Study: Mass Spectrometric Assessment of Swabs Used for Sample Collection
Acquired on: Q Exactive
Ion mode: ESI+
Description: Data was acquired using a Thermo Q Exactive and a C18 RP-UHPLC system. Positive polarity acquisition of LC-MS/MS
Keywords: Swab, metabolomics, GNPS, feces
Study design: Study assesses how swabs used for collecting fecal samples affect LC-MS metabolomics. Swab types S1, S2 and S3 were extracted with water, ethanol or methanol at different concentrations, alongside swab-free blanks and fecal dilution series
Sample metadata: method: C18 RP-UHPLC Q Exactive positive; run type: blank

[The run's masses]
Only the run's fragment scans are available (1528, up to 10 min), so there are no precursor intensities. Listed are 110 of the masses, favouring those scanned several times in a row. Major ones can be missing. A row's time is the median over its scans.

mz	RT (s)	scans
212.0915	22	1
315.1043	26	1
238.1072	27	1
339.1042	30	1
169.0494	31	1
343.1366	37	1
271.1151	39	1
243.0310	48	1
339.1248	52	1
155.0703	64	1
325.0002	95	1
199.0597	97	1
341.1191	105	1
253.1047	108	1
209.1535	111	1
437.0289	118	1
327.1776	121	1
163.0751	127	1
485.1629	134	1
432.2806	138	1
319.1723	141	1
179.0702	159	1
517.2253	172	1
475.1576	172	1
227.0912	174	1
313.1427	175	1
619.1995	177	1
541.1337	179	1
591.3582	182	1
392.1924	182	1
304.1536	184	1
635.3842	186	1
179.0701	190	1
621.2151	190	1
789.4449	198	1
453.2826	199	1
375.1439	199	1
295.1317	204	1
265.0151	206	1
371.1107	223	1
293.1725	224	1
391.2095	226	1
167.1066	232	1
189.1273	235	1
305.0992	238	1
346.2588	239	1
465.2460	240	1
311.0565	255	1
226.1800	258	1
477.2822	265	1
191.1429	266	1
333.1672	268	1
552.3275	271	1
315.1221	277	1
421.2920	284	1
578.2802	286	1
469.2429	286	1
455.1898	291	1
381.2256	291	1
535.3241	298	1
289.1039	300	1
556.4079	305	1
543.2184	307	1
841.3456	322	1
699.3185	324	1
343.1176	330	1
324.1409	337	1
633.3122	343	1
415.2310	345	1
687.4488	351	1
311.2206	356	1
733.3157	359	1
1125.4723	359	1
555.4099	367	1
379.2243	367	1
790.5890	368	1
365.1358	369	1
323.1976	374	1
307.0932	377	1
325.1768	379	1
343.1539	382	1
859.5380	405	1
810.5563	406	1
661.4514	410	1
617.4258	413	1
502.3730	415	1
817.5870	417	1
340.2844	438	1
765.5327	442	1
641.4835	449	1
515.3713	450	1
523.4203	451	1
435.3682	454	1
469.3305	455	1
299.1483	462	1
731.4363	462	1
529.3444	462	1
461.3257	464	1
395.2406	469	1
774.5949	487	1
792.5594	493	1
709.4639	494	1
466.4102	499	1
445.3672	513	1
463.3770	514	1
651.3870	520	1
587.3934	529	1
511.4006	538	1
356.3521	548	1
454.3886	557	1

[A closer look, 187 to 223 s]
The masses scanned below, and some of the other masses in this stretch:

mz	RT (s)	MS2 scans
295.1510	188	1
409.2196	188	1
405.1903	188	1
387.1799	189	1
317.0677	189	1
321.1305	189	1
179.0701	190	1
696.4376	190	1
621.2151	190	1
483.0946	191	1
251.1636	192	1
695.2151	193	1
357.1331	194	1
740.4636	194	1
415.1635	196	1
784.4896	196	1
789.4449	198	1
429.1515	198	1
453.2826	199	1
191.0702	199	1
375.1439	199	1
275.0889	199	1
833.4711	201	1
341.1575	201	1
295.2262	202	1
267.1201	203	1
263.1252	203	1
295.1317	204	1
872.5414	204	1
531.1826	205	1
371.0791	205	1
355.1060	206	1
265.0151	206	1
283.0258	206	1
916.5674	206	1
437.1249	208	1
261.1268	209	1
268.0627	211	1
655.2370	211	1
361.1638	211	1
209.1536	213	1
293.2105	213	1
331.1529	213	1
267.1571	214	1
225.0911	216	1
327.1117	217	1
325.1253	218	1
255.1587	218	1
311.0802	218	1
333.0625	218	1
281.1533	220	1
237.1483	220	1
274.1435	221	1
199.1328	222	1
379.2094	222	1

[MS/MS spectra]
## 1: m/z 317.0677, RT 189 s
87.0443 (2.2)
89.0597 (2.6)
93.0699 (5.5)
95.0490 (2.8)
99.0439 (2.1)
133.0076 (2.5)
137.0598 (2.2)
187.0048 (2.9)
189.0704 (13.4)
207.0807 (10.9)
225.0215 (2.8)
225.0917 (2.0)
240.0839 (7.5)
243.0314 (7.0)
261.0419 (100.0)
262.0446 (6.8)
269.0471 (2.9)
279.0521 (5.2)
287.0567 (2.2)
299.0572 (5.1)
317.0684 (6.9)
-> Small ions: 93.0699 C7H9+. Ranked ion formulas (unconfirmed): C16H14ClN2O3+, score 0.10.

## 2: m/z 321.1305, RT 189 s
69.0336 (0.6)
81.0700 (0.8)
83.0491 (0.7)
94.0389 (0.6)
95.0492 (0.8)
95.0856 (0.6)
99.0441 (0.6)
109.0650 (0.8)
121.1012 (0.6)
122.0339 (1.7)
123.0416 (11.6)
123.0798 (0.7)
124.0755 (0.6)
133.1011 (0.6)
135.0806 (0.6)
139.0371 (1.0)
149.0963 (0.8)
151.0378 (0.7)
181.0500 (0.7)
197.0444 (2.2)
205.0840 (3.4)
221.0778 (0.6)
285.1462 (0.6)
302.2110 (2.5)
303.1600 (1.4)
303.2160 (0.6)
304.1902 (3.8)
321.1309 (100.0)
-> C15H22NaO6+; most likely C15H22O6 as [M+Na]+. No structure assigned.
Peak assignments:
321.1309 = C15H22NaO6+ (precursor)
221.0778 = C10H14NaO4+
205.0840 = C10H14NaO3+
197.0444 = C9H9O5+
181.0500 = C9H9O4+
149.0963 = C10H13O+
139.0371 = C5H8NaO3+
135.0806 = C9H11O+
133.1011 = C10H13+
123.0798 = C8H11O+
123.0416 = C5H8NaO2+
121.1012 = C9H13+
109.0650 = C7H9O+
99.0441 = C5H7O2+
95.0856 = C7H11+
95.0492 = C6H7O+
83.0491 = C5H7O+
81.0700 = C6H9+
69.0336 = C4H5O+

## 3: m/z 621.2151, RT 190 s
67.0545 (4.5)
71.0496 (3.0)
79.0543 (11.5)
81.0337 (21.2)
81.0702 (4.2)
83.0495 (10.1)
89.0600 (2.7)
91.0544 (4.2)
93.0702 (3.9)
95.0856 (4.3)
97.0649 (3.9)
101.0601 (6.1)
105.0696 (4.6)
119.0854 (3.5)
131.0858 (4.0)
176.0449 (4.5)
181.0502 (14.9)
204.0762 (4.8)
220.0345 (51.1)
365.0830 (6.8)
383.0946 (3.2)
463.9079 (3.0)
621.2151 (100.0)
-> C28H38NaO14+; most likely C28H38O14 as [M+Na]+. No structure assigned. Likely class: Tannins.
Peak assignments:
621.2151 = C28H38NaO14+ (precursor)
383.0946 = C15H20NaO10+
365.0830 = C15H18NaO9+
220.0345 = C9H9NaO5+•
181.0502 = C9H9O4+
131.0858 = C10H11+
119.0854 = C9H11+
105.0696 = C8H9+
101.0601 = C5H9O2+
97.0649 = C6H9O+
95.0856 = C7H11+
93.0702 = C7H9+
91.0544 = C7H7+
89.0600 = C4H9O2+
83.0495 = C5H7O+
81.0702 = C6H9+
81.0337 = C5H5O+
79.0543 = C6H7+
71.0496 = C4H7O+
67.0545 = C5H7+
Candidates for C28H38O14 [M+Na]+, with the chance of each:
COc1cc(C(=O)OCC2OC(OC(C=CC3(O)C4(C)COC3(C)CC(=O)C4)CO)C(O)C(O)C2O)cc(OC)c1O (in silico) 0.06
COc1cc(CCCO)ccc1OC(CO)COC1OC(COC(=O)c2cc(OC)c(O)c(OC)c2)C(O)C(O)C1O (in silico) 0.06
none of these 0.88

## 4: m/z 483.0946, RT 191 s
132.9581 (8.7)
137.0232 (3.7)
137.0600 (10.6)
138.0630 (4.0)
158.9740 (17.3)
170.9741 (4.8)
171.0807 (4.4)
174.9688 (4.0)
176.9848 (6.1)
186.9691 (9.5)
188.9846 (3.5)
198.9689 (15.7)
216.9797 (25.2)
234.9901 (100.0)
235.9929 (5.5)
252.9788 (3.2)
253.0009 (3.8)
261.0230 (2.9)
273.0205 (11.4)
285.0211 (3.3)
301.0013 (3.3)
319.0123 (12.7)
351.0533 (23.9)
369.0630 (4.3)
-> Formula only (level 4): C21H22O11S, [M+H]+.
Peak assignments:
369.0630 = C16H17O8S+
351.0533 = C16H15O7S+
319.0123 = C11H11O9S+
273.0205 = C14H9O4S+
234.9901 = C7H7O7S+
216.9797 = C7H5O6S+
176.9848 = C5H5O5S+
171.0807 = C12H11O+
158.9740 = C5H3O4S+
137.0600 = C8H9O2+
132.9581 = C3HO4S+

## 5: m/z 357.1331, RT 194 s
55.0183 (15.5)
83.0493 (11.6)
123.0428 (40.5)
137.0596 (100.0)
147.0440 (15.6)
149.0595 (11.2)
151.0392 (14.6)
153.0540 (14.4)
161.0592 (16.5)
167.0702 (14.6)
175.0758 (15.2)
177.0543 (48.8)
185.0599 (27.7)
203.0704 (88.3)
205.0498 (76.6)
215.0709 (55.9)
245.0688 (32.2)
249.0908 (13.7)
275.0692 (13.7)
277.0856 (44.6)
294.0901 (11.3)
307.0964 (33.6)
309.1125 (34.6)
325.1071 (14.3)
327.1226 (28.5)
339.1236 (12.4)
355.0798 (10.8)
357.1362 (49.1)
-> The ion is C20H21O6+.
Peak assignments:
357.1362 = C20H21O6+ (precursor)
339.1236 = C20H19O5+
327.1226 = C19H19O5+
325.1071 = C19H17O5+
309.1125 = C19H17O4+
307.0964 = C19H15O4+
294.0901 = C18H14O4+•
277.0856 = C18H13O3+
275.0692 = C18H11O3+
249.0908 = C17H13O2+
215.0709 = C13H11O3+
205.0498 = C11H9O4+
203.0704 = C12H11O3+
185.0599 = C12H9O2+
177.0543 = C10H9O3+
175.0758 = C11H11O2+
167.0702 = C9H11O3+
161.0592 = C10H9O2+
153.0540 = C8H9O3+
151.0392 = C8H7O3+
149.0595 = C9H9O2+
147.0440 = C9H7O2+
137.0596 = C8H9O2+
83.0493 = C5H7O+
55.0183 = C3H3O+

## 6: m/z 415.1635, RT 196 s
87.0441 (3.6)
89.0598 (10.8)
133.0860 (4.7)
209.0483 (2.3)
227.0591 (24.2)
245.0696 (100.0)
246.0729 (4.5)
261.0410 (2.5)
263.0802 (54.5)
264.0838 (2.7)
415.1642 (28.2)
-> Level 4: C18H19FN8O3 | [M+H]+.
Peak assignments:
415.1642 = C18H20FN8O3+ (precursor)
245.0696 = C9H6FN8+
227.0591 = C11H6FN5+•

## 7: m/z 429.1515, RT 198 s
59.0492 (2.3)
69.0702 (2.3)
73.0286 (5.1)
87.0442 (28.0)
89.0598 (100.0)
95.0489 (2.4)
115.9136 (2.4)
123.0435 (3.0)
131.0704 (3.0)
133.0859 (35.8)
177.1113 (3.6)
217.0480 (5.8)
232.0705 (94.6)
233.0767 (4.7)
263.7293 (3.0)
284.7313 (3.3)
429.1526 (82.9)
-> C21H26NaO8+; most likely C21H26O8 as [M+Na]+. No structure assigned.
Peak assignments:
429.1526 = C21H26NaO8+ (precursor)
232.0705 = C11H13NaO4+•
217.0480 = C10H10NaO4+
133.0859 = C6H13O3+
89.0598 = C4H9O2+
87.0442 = C4H7O2+
73.0286 = C3H5O2+
Candidates for C21H26O8 [M+Na]+, with the chance of each:
COc1cc(C(O)C(CO)Oc2c(OC)cc(C=CCO)cc2OC)ccc1O 0.45
COc1cc(C(O)C(C)Oc2c(OC)cc(C=CCO)cc2OC)cc(O)c1O (in silico) 0.03
none of these 0.52

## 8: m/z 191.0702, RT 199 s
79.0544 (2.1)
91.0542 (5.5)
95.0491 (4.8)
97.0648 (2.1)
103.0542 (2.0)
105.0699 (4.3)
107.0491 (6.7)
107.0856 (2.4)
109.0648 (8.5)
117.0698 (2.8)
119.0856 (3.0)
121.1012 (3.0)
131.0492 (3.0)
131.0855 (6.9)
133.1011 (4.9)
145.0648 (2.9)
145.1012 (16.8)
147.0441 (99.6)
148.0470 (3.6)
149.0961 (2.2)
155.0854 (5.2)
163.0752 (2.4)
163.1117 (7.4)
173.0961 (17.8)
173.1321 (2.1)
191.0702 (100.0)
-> The ion is C11H11O3+.
Peak assignments:
191.0702 = C11H11O3+ (precursor)
147.0441 = C9H7O2+
109.0648 = C7H9O+
107.0491 = C7H7O+
105.0699 = C8H9+
95.0491 = C6H7O+
91.0542 = C7H7+

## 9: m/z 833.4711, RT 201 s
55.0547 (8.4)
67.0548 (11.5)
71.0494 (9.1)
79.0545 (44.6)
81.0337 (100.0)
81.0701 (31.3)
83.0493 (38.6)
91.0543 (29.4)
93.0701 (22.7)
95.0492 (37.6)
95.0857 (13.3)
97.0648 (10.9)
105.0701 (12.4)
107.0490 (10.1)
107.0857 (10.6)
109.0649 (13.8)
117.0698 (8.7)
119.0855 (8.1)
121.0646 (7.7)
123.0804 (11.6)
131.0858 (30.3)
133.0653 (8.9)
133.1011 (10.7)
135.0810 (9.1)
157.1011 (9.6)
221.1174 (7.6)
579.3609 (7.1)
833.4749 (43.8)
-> [M+Na]+ of C36H74O19; best candidate, uncertain: OCCOCCOCCOCCOCCOCCOCCOCCOCCOCCOCCOCCOCCOCCOCCOCCOCCOCCO. Likely class: Organooxygen compounds. This ion alone may not settle the call.
Peak assignments:
833.4749 = C36H74NaO19+ (precursor)
221.1174 = C13H17O3+
157.1011 = C12H13+
135.0810 = C9H11O+
133.1011 = C10H13+
133.0653 = C9H9O+
131.0858 = C10H11+
123.0804 = C8H11O+
121.0646 = C8H9O+
119.0855 = C9H11+
117.0698 = C9H9+
109.0649 = C7H9O+
107.0857 = C8H11+
107.0490 = C7H7O+
105.0701 = C8H9+
97.0648 = C6H9O+
95.0857 = C7H11+
95.0492 = C6H7O+
93.0701 = C7H9+
91.0543 = C7H7+
83.0493 = C5H7O+
81.0701 = C6H9+
81.0337 = C5H5O+
79.0545 = C6H7+
71.0494 = C4H7O+
67.0548 = C5H7+
55.0547 = C4H7+

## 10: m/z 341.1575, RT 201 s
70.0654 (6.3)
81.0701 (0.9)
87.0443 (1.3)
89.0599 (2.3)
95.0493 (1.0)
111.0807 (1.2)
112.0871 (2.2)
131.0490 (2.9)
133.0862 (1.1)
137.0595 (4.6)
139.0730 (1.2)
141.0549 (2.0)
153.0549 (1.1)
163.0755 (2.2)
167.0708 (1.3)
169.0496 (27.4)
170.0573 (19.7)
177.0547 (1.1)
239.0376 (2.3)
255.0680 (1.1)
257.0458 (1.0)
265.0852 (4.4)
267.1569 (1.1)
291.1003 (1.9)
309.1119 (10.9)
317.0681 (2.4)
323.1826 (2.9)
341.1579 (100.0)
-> Small ions: 141.0549 C7H9O3+, 89.0599 C4H9O2+, 70.0654 C4H8N+. Commonly read as 70.0654 (proline immonium), though other structures fit.

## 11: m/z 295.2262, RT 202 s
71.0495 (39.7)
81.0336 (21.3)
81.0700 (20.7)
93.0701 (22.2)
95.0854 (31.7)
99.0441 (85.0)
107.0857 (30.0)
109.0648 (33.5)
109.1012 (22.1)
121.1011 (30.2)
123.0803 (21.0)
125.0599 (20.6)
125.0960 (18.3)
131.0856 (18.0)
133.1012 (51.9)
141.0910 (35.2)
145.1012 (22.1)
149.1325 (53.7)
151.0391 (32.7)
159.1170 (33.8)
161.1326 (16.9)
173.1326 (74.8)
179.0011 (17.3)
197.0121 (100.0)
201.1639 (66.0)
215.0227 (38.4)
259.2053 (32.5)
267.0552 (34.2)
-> C18H31O3+; most likely C18H30O3 as [M+H]+. No structure assigned.
Peak assignments:
259.2053 = C18H27O+
201.1639 = C15H21+
161.1326 = C12H17+
159.1170 = C12H15+
149.1325 = C11H17+
145.1012 = C11H13+
141.0910 = C8H13O2+
133.1012 = C10H13+
131.0856 = C10H11+
125.0960 = C8H13O+
125.0599 = C7H9O2+
123.0803 = C8H11O+
121.1011 = C9H13+
109.1012 = C8H13+
109.0648 = C7H9O+
107.0857 = C8H11+
99.0441 = C5H7O2+
95.0854 = C7H11+
93.0701 = C7H9+
81.0700 = C6H9+
81.0336 = C5H5O+
71.0495 = C4H7O+

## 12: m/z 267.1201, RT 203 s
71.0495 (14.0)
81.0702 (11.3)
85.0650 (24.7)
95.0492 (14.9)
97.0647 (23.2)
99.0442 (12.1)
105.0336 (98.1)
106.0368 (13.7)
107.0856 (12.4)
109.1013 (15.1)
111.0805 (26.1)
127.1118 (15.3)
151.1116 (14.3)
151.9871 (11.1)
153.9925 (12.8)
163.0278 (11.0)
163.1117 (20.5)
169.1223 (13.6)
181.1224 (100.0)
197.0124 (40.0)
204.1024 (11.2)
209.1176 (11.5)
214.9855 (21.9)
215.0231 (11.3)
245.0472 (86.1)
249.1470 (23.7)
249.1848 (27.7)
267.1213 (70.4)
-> Ion formula probably C12H20NaO5+. This spectrum alone may not be enough to confirm it.
Peak assignments:
267.1213 = C12H20NaO5+ (precursor)
209.1176 = C12H17O3+
181.1224 = C11H17O2+
169.1223 = C10H17O2+
163.1117 = C11H15O+
151.1116 = C10H15O+
127.1118 = C8H15O+
111.0805 = C7H11O+
109.1013 = C8H13+
107.0856 = C8H11+
105.0336 = C7H5O+
99.0442 = C5H7O2+
97.0647 = C6H9O+
95.0492 = C6H7O+
85.0650 = C5H9O+
81.0702 = C6H9+
71.0495 = C4H7O+

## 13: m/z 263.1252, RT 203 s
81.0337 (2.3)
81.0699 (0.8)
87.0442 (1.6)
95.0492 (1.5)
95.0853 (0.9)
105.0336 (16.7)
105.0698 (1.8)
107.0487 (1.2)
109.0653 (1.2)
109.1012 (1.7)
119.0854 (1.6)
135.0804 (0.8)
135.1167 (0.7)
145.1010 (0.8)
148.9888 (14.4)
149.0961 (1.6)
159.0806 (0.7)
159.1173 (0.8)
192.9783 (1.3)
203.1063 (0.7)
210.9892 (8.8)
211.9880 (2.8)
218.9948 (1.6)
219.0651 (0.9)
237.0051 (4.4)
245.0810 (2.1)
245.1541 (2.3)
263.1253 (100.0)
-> Ion formula probably C13H20NaO4+. This spectrum alone may not be enough to confirm it.

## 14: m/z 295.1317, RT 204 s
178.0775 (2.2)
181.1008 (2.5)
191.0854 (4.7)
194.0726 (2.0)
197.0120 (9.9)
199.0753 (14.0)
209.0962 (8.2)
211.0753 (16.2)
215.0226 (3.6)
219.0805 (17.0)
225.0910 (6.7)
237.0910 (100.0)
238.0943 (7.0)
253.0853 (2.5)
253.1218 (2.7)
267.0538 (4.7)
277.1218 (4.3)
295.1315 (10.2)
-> C19H19O3+; most likely C19H18O3 as [M+H]+. No structure assigned.
Peak assignments:
295.1315 = C19H19O3+ (precursor)
277.1218 = C19H17O2+
237.0910 = C16H13O2+
225.0910 = C15H13O2+
219.0805 = C16H11O+
211.0753 = C14H11O2+
209.0962 = C15H13O+
199.0753 = C13H11O2+
191.0854 = C15H11+
Candidates for C19H18O3 [M+H]+, with the chance of each:
O=C1C=CCCc2ccc(O)c(c2)-c2cc(ccc2O)CC1 0.14
O=C1C=CCCCc2ccc(O)c(c2)-c2cc(ccc2O)C1 0.08
O=C1C=CCc2ccc(O)c(c2)-c2cc(ccc2O)CCC1 0.03
none of these 0.75

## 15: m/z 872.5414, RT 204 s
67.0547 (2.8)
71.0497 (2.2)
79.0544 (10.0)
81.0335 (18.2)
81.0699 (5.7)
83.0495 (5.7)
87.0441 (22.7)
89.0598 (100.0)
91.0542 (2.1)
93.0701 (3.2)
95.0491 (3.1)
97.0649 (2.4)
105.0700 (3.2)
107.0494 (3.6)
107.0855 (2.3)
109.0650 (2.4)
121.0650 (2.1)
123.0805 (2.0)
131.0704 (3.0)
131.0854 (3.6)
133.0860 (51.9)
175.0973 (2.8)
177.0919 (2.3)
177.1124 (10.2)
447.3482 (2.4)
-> [M+NH4]+ of C38H78O20; best candidate, uncertain: OCCOCCOCCOCCOCCOCCOCCOCCOCCOCCOCCOCCOCCOCCOCCOCCOCCOCCOCCO. Likely class: Organooxygen compounds.
Peak assignments:
177.1124 = C8H17O4+
133.0860 = C6H13O3+
89.0598 = C4H9O2+
87.0441 = C4H7O2+
83.0495 = C5H7O+
81.0699 = C6H9+
81.0335 = C5H5O+
79.0544 = C6H7+
Candidates for C38H78O20 [M+NH4]+, with the chance of each:
OCCOCCOCCOCCOCCOCCOCCOCCOCCOCCOCCOCCOCCOCCOCCOCCOCCOCCOCCO 0.70
none of these 0.30

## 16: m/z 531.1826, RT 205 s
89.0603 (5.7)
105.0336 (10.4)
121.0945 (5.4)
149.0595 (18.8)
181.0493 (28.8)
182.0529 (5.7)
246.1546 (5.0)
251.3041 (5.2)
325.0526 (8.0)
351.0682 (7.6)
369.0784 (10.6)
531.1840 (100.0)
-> Ion formula probably C25H32NaO11+.
Peak assignments:
531.1840 = C25H32NaO11+ (precursor)
369.0784 = C14H18NaO10+
351.0682 = C14H16NaO9+
325.0526 = C12H14NaO9+
181.0493 = C9H9O4+
149.0595 = C9H9O2+
105.0336 = C7H5O+
89.0603 = C4H9O2+

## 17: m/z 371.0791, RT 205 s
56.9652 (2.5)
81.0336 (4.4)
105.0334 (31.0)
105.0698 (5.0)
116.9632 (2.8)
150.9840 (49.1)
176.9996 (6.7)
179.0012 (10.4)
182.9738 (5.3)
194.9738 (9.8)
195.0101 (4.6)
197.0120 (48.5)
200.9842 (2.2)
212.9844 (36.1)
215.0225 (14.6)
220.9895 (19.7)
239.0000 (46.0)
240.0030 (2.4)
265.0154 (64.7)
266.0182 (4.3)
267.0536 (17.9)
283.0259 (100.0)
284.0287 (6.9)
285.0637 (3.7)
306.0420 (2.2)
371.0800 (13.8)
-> Formula only (level 4): ion C16H19O8S+; adduct uncertain.
Peak assignments:
371.0800 = C16H19O8S+ (precursor)
283.0259 = C12H11O6S+
267.0536 = C9H15O7S+
265.0154 = C12H9O5S+
239.0000 = C10H7O5S+
215.0225 = C5H11O7S+
212.9844 = C8H5O5S+
197.0120 = C5H9O6S+
195.0101 = C9H7O3S+
179.0012 = C5H7O5S+
176.9996 = C9H5O2S+
105.0698 = C8H9+
105.0334 = C7H5O+
81.0336 = C5H5O+

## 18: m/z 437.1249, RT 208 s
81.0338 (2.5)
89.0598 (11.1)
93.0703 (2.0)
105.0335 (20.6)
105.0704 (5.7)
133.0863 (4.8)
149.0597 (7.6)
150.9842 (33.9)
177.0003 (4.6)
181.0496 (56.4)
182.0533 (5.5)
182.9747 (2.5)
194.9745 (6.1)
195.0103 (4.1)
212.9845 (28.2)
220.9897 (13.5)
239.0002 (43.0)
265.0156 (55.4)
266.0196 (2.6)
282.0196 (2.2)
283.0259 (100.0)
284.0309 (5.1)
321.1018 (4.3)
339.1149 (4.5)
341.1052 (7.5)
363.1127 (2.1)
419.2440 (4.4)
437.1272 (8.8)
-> Small ions: 105.0704 C8H9+, 89.0598 C4H9O2+.

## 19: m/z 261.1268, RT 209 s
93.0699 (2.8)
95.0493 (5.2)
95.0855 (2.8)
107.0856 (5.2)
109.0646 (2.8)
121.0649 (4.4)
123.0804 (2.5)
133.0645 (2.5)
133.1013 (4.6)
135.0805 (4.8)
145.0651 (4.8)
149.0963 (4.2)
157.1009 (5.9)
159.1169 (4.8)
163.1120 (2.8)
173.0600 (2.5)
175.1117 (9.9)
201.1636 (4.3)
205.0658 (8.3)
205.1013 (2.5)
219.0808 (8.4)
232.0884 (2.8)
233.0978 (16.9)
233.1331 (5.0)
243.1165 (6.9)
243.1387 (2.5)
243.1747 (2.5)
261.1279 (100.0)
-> The ion is C19H17O+.
Peak assignments:
261.1279 = C19H17O+ (precursor)
243.1165 = C19H15+
233.1331 = C18H17+
232.0884 = C17H12O+•
219.0808 = C16H11O+
205.1013 = C16H13+
205.0658 = C15H9O+
157.1009 = C12H13+
145.0651 = C10H9O+
135.0805 = C9H11O+
133.0645 = C9H9O+
123.0804 = C8H11O+
121.0649 = C8H9O+
109.0646 = C7H9O+
107.0856 = C8H11+
95.0855 = C7H11+
95.0493 = C6H7O+
93.0699 = C7H9+

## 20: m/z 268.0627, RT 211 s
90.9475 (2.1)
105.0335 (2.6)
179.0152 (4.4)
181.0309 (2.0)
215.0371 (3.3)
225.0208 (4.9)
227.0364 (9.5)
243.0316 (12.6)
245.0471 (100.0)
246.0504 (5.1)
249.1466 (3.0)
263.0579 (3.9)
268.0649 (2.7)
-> Probably not a sample metabolite as such: iron adduct ion, FeC11H18NO3+.

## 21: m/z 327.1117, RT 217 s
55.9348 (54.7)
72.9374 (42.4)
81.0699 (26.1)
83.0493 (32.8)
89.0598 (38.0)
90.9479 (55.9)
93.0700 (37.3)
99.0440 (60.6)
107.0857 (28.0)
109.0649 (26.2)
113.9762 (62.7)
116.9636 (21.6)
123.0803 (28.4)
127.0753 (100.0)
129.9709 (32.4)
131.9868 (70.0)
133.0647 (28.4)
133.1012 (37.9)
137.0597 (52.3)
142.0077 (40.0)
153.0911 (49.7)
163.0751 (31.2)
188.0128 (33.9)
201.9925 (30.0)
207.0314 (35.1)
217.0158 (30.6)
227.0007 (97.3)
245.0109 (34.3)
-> Small ions: 133.1012 C10H13+, 109.0649 C7H9O+, 107.0857 C8H11+, 93.0700 C7H9+, 89.0598 C4H9O2+, 83.0493 C5H7O+, 81.0699 C6H9+. Commonly read as 89.0598 (polyethylene glycol unit), though other structures fit.

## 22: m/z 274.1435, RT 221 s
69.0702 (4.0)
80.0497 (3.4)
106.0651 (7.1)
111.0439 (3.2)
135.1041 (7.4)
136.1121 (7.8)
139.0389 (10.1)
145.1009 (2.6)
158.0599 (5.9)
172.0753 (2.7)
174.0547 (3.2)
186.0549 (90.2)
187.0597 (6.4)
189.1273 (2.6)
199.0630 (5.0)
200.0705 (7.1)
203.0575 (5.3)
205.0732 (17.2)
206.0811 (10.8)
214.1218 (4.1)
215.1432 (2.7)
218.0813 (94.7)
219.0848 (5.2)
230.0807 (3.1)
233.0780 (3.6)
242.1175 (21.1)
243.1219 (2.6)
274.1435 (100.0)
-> C16H20NO3+; most likely C16H19NO3 as [M+H]+. No structure assigned.
Peak assignments:
274.1435 = C16H20NO3+ (precursor)
242.1175 = C15H16NO2+
218.0813 = C12H12NO3+
214.1218 = C14H16NO+
206.0811 = C11H12NO3+
205.0732 = C11H11NO3+•
200.0705 = C12H10NO2+
186.0549 = C11H8NO2+
158.0599 = C10H8NO+
139.0389 = C7H7O3+
136.1121 = C9H14N+
106.0651 = C7H8N+
69.0702 = C5H9+

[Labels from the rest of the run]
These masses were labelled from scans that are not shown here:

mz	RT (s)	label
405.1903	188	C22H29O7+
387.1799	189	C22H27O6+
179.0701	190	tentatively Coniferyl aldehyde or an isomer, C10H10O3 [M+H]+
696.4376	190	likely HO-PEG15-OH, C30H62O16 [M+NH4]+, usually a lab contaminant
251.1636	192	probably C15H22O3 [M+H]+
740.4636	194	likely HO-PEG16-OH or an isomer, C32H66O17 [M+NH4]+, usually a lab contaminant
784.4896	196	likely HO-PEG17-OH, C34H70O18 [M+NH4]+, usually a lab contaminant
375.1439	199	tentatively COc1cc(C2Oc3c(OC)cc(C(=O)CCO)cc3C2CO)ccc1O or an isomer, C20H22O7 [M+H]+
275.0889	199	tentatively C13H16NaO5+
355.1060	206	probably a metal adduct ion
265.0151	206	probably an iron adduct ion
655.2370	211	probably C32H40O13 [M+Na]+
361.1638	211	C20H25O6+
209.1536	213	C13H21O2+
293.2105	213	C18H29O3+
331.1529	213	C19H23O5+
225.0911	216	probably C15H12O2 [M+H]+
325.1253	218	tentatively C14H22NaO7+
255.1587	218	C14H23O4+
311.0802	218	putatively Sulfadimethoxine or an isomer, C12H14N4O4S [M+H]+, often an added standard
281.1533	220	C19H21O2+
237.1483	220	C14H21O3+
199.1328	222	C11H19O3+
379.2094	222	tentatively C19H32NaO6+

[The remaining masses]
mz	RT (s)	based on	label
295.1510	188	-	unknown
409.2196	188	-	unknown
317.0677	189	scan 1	unknown
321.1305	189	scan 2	probably C15H22O6 [M+Na]+
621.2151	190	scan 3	probably C28H38O14 [M+Na]+
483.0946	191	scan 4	probably C21H22O11S [M+H]+
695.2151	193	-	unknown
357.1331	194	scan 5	C20H21O6+
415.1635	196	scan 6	probably C18H19FN8O3 [M+H]+
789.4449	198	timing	probably [M+Na]+ of the molecule that gives 784.4896 (likely HO-PEG17-OH), usually a lab contaminant
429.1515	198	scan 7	probably C21H26O8 [M+Na]+
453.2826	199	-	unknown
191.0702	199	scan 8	C11H11O3+
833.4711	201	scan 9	tentatively OCCOCCOCCOCCOCCOCCOCCOCCOCCOCCOCCOCCOCCOCCOCCOCCOCCOCCO, C36H74O19 [M+Na]+, usually a lab contaminant
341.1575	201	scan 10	unknown
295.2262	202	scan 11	probably C18H30O3 [M+H]+
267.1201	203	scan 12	tentatively C12H20NaO5+
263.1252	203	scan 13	tentatively C13H20NaO4+
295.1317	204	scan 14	probably C19H18O3 [M+H]+
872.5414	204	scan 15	tentatively OCCOCCOCCOCCOCCOCCOCCOCCOCCOCCOCCOCCOCCOCCOCCOCCOCCOCCOCCO, C38H78O20 [M+NH4]+, usually a lab contaminant
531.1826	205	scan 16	tentatively C25H32NaO11+
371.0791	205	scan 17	C16H19O8S+
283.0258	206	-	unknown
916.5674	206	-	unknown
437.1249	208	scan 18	unknown
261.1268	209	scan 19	C19H17O+
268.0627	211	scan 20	probably an iron adduct ion
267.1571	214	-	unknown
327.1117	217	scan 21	unknown
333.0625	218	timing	probably [M+Na]+ of the molecule that gives 311.0802 (putatively Sulfadimethoxine or an isomer), often an added standard
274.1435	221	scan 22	probably C16H19NO3 [M+H]+

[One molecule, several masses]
- At 196 s, 2 masses probably come from one molecule, likely HO-PEG17-OH (C34H70O18), usually a lab contaminant: 784.4896 [M+NH4]+ and 789.4449 [M+Na]+.
- At 218 s, 2 masses probably come from one molecule, putatively Sulfadimethoxine or an isomer (C12H14N4O4S), often an added standard: 311.0802 [M+H]+ and 333.0625 [M+Na]+.